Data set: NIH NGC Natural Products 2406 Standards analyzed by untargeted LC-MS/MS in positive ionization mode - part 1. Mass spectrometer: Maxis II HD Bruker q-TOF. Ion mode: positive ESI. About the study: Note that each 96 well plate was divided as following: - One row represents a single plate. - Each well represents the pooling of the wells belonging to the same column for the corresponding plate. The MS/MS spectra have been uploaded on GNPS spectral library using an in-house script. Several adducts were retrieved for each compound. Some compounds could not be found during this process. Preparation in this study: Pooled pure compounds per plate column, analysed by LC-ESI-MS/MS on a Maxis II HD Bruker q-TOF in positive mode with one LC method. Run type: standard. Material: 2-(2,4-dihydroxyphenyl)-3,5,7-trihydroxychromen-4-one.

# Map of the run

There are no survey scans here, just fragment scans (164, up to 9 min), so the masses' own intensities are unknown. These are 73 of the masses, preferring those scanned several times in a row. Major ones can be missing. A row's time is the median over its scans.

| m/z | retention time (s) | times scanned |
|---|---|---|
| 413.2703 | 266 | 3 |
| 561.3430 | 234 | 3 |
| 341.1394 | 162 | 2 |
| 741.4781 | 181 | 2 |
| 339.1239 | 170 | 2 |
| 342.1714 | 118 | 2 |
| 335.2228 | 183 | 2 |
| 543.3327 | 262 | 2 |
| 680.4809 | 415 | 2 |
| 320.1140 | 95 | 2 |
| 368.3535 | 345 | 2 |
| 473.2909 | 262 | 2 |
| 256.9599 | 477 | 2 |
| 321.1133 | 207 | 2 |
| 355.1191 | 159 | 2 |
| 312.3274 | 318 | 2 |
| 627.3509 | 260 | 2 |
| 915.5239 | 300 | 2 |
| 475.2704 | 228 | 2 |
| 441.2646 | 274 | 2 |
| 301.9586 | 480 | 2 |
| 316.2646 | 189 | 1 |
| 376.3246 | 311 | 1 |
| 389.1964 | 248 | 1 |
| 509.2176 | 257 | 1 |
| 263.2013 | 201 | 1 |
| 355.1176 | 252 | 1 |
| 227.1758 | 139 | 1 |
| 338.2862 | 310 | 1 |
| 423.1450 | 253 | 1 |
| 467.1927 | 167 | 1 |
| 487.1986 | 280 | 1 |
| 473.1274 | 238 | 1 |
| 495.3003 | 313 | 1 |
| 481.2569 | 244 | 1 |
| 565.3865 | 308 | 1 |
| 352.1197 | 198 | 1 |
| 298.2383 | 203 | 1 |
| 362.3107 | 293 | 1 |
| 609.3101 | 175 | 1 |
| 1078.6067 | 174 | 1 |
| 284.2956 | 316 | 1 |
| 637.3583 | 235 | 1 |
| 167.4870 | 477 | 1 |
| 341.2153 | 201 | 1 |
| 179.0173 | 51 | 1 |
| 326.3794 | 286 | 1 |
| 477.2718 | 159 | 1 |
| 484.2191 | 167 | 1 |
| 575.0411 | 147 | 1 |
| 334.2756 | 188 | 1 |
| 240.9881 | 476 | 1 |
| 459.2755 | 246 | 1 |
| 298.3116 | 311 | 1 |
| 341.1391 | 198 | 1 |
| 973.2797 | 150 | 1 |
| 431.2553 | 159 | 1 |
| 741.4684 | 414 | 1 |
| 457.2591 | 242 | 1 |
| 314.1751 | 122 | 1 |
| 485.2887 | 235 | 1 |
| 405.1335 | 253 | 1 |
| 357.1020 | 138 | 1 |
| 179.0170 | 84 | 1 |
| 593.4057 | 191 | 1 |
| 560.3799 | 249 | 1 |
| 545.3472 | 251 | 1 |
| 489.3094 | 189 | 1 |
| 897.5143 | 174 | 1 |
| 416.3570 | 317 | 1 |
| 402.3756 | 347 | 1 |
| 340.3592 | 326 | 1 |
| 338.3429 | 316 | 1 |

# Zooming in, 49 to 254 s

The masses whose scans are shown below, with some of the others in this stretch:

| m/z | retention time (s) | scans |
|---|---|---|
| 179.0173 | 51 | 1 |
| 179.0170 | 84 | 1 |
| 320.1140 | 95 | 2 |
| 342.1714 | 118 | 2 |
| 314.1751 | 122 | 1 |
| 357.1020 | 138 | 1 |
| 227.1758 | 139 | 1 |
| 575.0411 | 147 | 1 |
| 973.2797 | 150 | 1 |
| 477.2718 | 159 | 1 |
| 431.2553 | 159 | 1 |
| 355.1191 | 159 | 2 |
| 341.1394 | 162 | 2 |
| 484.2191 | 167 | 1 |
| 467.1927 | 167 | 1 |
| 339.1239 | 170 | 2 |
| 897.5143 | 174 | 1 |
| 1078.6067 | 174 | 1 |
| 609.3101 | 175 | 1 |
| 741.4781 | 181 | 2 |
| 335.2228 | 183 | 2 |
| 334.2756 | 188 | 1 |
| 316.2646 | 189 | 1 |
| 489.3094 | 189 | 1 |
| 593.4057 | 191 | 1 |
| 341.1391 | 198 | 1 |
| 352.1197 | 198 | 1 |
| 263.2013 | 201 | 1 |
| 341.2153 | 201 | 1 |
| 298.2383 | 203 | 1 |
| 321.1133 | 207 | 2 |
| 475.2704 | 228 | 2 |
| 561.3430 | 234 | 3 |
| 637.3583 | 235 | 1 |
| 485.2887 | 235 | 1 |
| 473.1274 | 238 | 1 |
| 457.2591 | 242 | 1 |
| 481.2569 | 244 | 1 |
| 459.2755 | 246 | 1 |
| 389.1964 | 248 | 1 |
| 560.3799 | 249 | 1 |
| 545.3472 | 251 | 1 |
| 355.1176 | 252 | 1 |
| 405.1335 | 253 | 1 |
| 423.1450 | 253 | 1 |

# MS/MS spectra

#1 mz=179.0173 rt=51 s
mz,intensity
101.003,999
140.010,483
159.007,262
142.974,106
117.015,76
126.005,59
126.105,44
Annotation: Ion formula probably C4H12NaO2S2+. A better scan would help confirm this.

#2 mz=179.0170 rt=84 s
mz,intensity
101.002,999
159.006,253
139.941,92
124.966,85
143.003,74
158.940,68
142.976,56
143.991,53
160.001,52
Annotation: Ion formula probably C4H12NaO2S2+.

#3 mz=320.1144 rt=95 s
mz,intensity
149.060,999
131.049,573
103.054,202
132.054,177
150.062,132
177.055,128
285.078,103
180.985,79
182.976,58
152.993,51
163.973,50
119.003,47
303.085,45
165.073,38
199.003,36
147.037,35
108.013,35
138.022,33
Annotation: The ion is C16H18NO6+.

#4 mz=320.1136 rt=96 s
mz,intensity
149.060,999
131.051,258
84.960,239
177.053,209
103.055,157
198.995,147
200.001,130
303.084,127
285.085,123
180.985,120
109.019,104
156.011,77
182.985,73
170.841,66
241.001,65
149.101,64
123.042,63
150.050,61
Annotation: Ion formula probably C16H18NO6+.

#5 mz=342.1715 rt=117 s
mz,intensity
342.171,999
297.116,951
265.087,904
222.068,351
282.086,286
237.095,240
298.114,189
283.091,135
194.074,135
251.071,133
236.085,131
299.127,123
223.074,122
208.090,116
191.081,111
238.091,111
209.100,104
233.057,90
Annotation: Mass differences fit C2H7N to 297.116. The ion is C20H24NO4+.

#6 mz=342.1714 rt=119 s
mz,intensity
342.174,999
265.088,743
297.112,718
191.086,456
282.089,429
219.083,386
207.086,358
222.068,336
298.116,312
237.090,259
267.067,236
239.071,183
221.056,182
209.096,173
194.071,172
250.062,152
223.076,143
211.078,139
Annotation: Mass differences fit C2H7N to 297.112. The ion is C20H24NO4+.

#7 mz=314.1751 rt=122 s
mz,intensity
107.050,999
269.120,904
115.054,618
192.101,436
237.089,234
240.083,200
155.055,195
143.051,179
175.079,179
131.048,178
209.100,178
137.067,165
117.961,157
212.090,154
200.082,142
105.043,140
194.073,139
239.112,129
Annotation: The ion is C19H24NO3+.

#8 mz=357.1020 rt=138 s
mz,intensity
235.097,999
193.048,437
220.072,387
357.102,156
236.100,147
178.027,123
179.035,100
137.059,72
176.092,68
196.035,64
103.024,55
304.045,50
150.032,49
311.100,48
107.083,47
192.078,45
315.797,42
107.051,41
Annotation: [M+H]+ of C16H20O7S; best candidate, uncertain: COc1cc(O)c(CCSCC(O)C(=O)O)c2c1C(=O)CC(C)O2. Class: Benzopyrans.
Structure candidates for C16H20O7S [M+H]+, most likely first:
  COc1cc(O)c(CCSCC(O)C(=O)O)c2c1C(=O)CC(C)O2 (0.67)
  not listed (0.33)

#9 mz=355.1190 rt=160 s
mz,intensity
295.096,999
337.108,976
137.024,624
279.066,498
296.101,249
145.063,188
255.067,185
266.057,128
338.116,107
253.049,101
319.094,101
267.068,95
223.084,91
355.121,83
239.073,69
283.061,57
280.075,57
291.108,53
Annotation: C20H19O6+; most likely C20H18O6 as [M+H]+. No structure assigned. Class: Isoflavonoids.
Structure candidates for C20H18O6 [M+H]+, most likely first:
  CC1(C)Oc2ccc(-c3coc4cc(O)ccc4c3=O)cc2C(O)C1O (0.48)
  not listed (0.52)

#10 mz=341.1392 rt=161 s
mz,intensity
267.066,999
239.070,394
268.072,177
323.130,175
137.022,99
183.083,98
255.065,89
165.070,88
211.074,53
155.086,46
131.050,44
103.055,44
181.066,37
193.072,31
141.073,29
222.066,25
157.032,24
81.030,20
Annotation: Mass differences fit H2O to 323.130. C20H21O5+; most likely C20H20O5 as [M+H]+. No structure assigned.

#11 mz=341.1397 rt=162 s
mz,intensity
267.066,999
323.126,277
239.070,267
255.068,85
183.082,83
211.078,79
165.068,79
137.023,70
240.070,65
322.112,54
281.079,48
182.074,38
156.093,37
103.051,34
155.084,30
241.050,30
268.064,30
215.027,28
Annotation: C20H21O5+; most likely C20H20O5 as [M+H]+. No structure assigned.

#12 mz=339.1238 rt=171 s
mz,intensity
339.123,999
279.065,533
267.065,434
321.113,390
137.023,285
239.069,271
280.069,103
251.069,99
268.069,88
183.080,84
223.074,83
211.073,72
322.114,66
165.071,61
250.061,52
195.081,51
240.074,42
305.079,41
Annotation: C20H19O5+; most likely C20H18O5 as [M+H]+. No structure assigned.
Structure candidates for C20H18O5 [M+H]+, most likely first:
  CC(C)(O)C1Cc2cc(-c3coc4cc(O)ccc4c3=O)ccc2O1 (0.17)
  CC1(C)Oc2ccc(-c3coc4cc(O)ccc4c3=O)cc2CC1O (0.08)
  not listed (0.75)

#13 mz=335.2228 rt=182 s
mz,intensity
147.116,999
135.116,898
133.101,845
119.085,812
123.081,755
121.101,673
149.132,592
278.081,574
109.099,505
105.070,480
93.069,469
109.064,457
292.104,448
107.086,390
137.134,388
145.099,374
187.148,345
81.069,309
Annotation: The ion is C20H31O4+.

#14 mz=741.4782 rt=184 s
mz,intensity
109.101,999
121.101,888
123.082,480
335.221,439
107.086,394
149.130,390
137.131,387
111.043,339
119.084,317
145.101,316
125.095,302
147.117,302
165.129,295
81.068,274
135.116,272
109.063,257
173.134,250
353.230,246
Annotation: Ion formula probably C40H69O12+.

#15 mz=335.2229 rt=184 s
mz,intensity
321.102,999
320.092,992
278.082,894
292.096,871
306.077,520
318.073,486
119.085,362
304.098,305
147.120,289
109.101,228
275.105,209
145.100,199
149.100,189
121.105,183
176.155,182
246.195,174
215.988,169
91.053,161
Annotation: The ion is C20H31O4+. A better scan would help confirm this. Much of the strong signal is not assigned to this ion.

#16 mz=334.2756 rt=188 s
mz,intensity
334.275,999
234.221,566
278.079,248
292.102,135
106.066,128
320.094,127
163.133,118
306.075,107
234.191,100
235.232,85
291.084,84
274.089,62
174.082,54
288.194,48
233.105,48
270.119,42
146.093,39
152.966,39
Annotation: The ion is C21H36NO2+. A better scan would help confirm this.

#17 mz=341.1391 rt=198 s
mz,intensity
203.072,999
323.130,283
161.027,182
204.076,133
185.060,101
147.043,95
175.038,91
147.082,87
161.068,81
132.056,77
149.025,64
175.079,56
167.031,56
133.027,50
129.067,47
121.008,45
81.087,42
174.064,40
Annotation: Mass differences fit H2O to 323.130. C20H21O5+; most likely C20H20O5 as [M+H]+. No structure assigned.
Structure candidates for C20H20O5 [M+H]+, most likely first:
  CC(C)(O)C1Cc2c(ccc(C(=O)C=Cc3ccc(O)cc3)c2O)O1 (0.10)
  not listed (0.90)

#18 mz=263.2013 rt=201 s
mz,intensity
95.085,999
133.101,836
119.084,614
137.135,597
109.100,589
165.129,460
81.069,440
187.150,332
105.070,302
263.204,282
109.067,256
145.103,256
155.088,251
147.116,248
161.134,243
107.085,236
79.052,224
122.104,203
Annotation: The ion is C17H27O2+.
Structure candidates for C17H26O2 [M+H]+, most likely first:
  Vetiveryl acetate, CC(=O)OC1C=C(C)C2CC(=C(C)C)CC2C(C)C1 (0.11)
  not listed (0.89)

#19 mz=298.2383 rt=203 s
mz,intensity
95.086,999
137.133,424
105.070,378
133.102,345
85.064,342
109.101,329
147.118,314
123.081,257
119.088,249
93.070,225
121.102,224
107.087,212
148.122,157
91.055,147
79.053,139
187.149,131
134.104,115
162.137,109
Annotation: C17H32NO3+; most likely C17H28O3 as [M+NH4]+. No structure assigned.

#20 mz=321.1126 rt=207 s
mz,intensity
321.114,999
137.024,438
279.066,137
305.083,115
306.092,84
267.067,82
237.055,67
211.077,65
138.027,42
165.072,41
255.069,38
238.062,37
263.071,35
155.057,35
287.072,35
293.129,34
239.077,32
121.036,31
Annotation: Mass differences fit C3H6 to 279.066. [M+H]+ of C20H16O4; best candidate, uncertain: Corylin, CC1(C)C=Cc2cc(-c3coc4cc(O)ccc4c3=O)ccc2O1.
Structure candidates, most likely first:
  Corylin, CC1(C)C=Cc2cc(-c3coc4cc(O)ccc4c3=O)ccc2O1 as [M+H]+ (0.55)
  CC1(C)Oc2ccc(-c3coc4cc(O)ccc4c3=O)cc2CC1O as [M+H-H2O]+ (0.04)
  3-(2,2-dimethylchromen-7-yl)-7-hydroxychromen-4-one, CC1(C)C=Cc2ccc(-c3coc4cc(O)ccc4c3=O)cc2O1 as [M+H]+ (in silico) (0.03)
  not listed (0.38)

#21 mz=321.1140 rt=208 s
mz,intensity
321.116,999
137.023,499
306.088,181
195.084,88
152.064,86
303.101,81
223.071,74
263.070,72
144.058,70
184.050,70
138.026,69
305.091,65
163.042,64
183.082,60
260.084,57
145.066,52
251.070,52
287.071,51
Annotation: Mass differences fit H2O to 303.101. Tentatively Corylin, CC1(C)C=Cc2cc(-c3coc4cc(O)ccc4c3=O)ccc2O1 or a related isomer (C20H16O4, [M+H]+).
Structure candidates for C20H16O4 [M+H]+, most likely first:
  Corylin, CC1(C)C=Cc2cc(-c3coc4cc(O)ccc4c3=O)ccc2O1 (0.41)
  not listed (0.59)

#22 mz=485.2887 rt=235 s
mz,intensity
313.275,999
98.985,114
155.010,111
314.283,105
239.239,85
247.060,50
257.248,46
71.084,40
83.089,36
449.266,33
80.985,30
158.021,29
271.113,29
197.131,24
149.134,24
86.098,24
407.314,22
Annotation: Tentatively the lipid LPG 16:0 (C22H45O9P, [M+H]+).

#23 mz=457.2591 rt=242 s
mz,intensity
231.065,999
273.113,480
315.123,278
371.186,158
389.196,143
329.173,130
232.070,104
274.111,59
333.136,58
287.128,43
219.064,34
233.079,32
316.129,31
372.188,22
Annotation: Mass differences fit C5H8 to 389.196. Ion formula probably C27H37O6+.
Structure candidates for C27H36O6 [M+H]+, most likely first:
  Surangin c, CCC(C)C(=O)c1c(O)c(CC=C(C)CCC=C(C)C)c(O)c2c(C(O)CC)cc(=O)oc12 (0.13)
  Surangin d, CCC(O)c1cc(=O)oc2c(C(=O)CC(C)C)c(O)c(CC=C(C)CCC=C(C)C)c(O)c12 (0.11)
  kayeassamin D, CCC(O)c1cc(=O)oc2c(CC=C(C)CCC=C(C)C)c(O)c(C(=O)CC(C)C)c(O)c12 (0.10)
  CCC(C)C(=O)c1c(O)c(CC=C(C)CCC=C(C)C)c2oc(=O)cc(C(O)CC)c2c1O (0.06)
  not listed (0.60)

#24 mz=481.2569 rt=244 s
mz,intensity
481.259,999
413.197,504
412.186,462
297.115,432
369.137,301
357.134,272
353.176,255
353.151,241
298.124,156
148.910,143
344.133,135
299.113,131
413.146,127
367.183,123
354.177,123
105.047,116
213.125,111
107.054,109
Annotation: Mass differences fit C5H8 to 413.197. Ion formula probably C27H38NaO6+. This ion alone may not settle the call.

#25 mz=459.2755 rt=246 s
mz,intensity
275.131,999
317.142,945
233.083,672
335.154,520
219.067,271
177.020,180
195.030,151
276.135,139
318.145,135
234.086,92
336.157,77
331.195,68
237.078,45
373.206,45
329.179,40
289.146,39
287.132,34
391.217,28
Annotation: C27H39O6+; most likely C27H38O6 as [M+H]+. No structure assigned.

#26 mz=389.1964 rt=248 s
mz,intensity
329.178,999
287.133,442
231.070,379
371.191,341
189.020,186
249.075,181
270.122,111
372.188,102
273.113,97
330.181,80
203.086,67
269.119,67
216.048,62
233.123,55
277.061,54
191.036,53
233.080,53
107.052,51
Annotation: Mass differences fit C2H4O2 to 329.178. Tentatively CCCC(CC(=O)O)c1c(O)c2c(c3c1OC(C)(C)C=C3)OC(C)C(C)C2=O or a related isomer (C22H28O6, [M+H]+).

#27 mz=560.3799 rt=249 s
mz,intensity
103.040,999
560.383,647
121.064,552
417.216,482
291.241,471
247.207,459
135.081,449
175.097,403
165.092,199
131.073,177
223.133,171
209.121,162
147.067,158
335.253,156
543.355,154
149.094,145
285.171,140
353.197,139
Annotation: Mass differences fit NH3 to 543.355. The ion is C29H54NO9+. A better scan would help confirm this.

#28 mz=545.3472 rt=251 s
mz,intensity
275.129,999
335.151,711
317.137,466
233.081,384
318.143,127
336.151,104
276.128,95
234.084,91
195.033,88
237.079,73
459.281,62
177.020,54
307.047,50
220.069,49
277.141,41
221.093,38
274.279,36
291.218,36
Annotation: Ion formula probably C32H49O7+.

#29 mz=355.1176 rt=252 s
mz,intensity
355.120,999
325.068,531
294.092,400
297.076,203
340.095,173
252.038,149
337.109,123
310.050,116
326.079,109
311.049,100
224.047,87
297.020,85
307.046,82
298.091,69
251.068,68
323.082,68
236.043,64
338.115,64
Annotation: The ion is C20H19O6+.
Structure candidates for C20H18O6 [M+H]+, most likely first:
  COc1cc(O)c2c(=O)c3c4c(c(OC)cc3oc2c1)OC(C)(C)C=C4 (0.10)
  not listed (0.90)

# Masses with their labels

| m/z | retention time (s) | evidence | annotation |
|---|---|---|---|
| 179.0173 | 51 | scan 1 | tentatively C4H12NaO2S2+ |
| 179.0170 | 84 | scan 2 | tentatively C4H12NaO2S2+ |
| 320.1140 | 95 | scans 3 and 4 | C16H18NO6+ |
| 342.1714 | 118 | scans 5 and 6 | C20H24NO4+ |
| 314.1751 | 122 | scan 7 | C19H24NO3+ |
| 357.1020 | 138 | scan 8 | tentatively COc1cc(O)c(CCSCC(O)C(=O)O)c2c1C(=O)CC(C)O2, C16H20O7S [M+H]+ |
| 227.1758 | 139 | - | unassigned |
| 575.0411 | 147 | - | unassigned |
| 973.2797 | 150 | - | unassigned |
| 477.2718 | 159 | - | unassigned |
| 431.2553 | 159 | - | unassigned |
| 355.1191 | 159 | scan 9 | probably C20H18O6 [M+H]+ |
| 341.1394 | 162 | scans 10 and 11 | probably C20H20O5 [M+H]+ |
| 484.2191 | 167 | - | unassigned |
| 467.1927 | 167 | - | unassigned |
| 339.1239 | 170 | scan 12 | probably C20H18O5 [M+H]+ |
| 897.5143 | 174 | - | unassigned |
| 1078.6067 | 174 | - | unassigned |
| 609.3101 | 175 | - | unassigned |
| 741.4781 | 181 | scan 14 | tentatively C40H69O12+ |
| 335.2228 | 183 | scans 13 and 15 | C20H31O4+ |
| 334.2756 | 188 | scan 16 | probably C21H36NO2+ |
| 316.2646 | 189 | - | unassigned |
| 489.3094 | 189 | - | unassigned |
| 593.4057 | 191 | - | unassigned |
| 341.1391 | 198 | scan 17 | probably C20H20O5 [M+H]+ |
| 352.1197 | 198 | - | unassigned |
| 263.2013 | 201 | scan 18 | C17H27O2+ |
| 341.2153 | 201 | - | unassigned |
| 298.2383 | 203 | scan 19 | probably C17H28O3 [M+NH4]+ |
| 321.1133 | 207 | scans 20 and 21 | tentatively Corylin, C20H16O4 [M+H]+ |
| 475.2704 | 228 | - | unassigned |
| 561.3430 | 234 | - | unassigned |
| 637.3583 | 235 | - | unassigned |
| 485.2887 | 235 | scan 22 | tentatively LPG 16:0, C22H45O9P [M+H]+ |
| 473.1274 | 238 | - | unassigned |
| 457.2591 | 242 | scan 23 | tentatively C27H37O6+ |
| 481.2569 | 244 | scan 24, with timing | probably [M+Na]+ of the molecule that gives 459.2755 (C27H38O6) |
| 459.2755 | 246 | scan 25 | probably C27H38O6 [M+H]+ |
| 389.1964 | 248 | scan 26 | tentatively CCCC(CC(=O)O)c1c(O)c2c(c3c1OC(C)(C)C=C3)OC(C)C(C)C2=O or an isomer, C22H28O6 [M+H]+ |
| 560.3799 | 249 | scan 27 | probably C29H54NO9+ |
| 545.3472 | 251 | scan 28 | tentatively C32H49O7+ |
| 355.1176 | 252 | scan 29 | C20H19O6+ |
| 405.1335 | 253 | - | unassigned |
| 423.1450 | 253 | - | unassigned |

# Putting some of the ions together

- At 246 s, 2 masses probably come from one molecule, C27H38O6: 459.2755 [M+H]+ and 481.2569 [M+Na]+.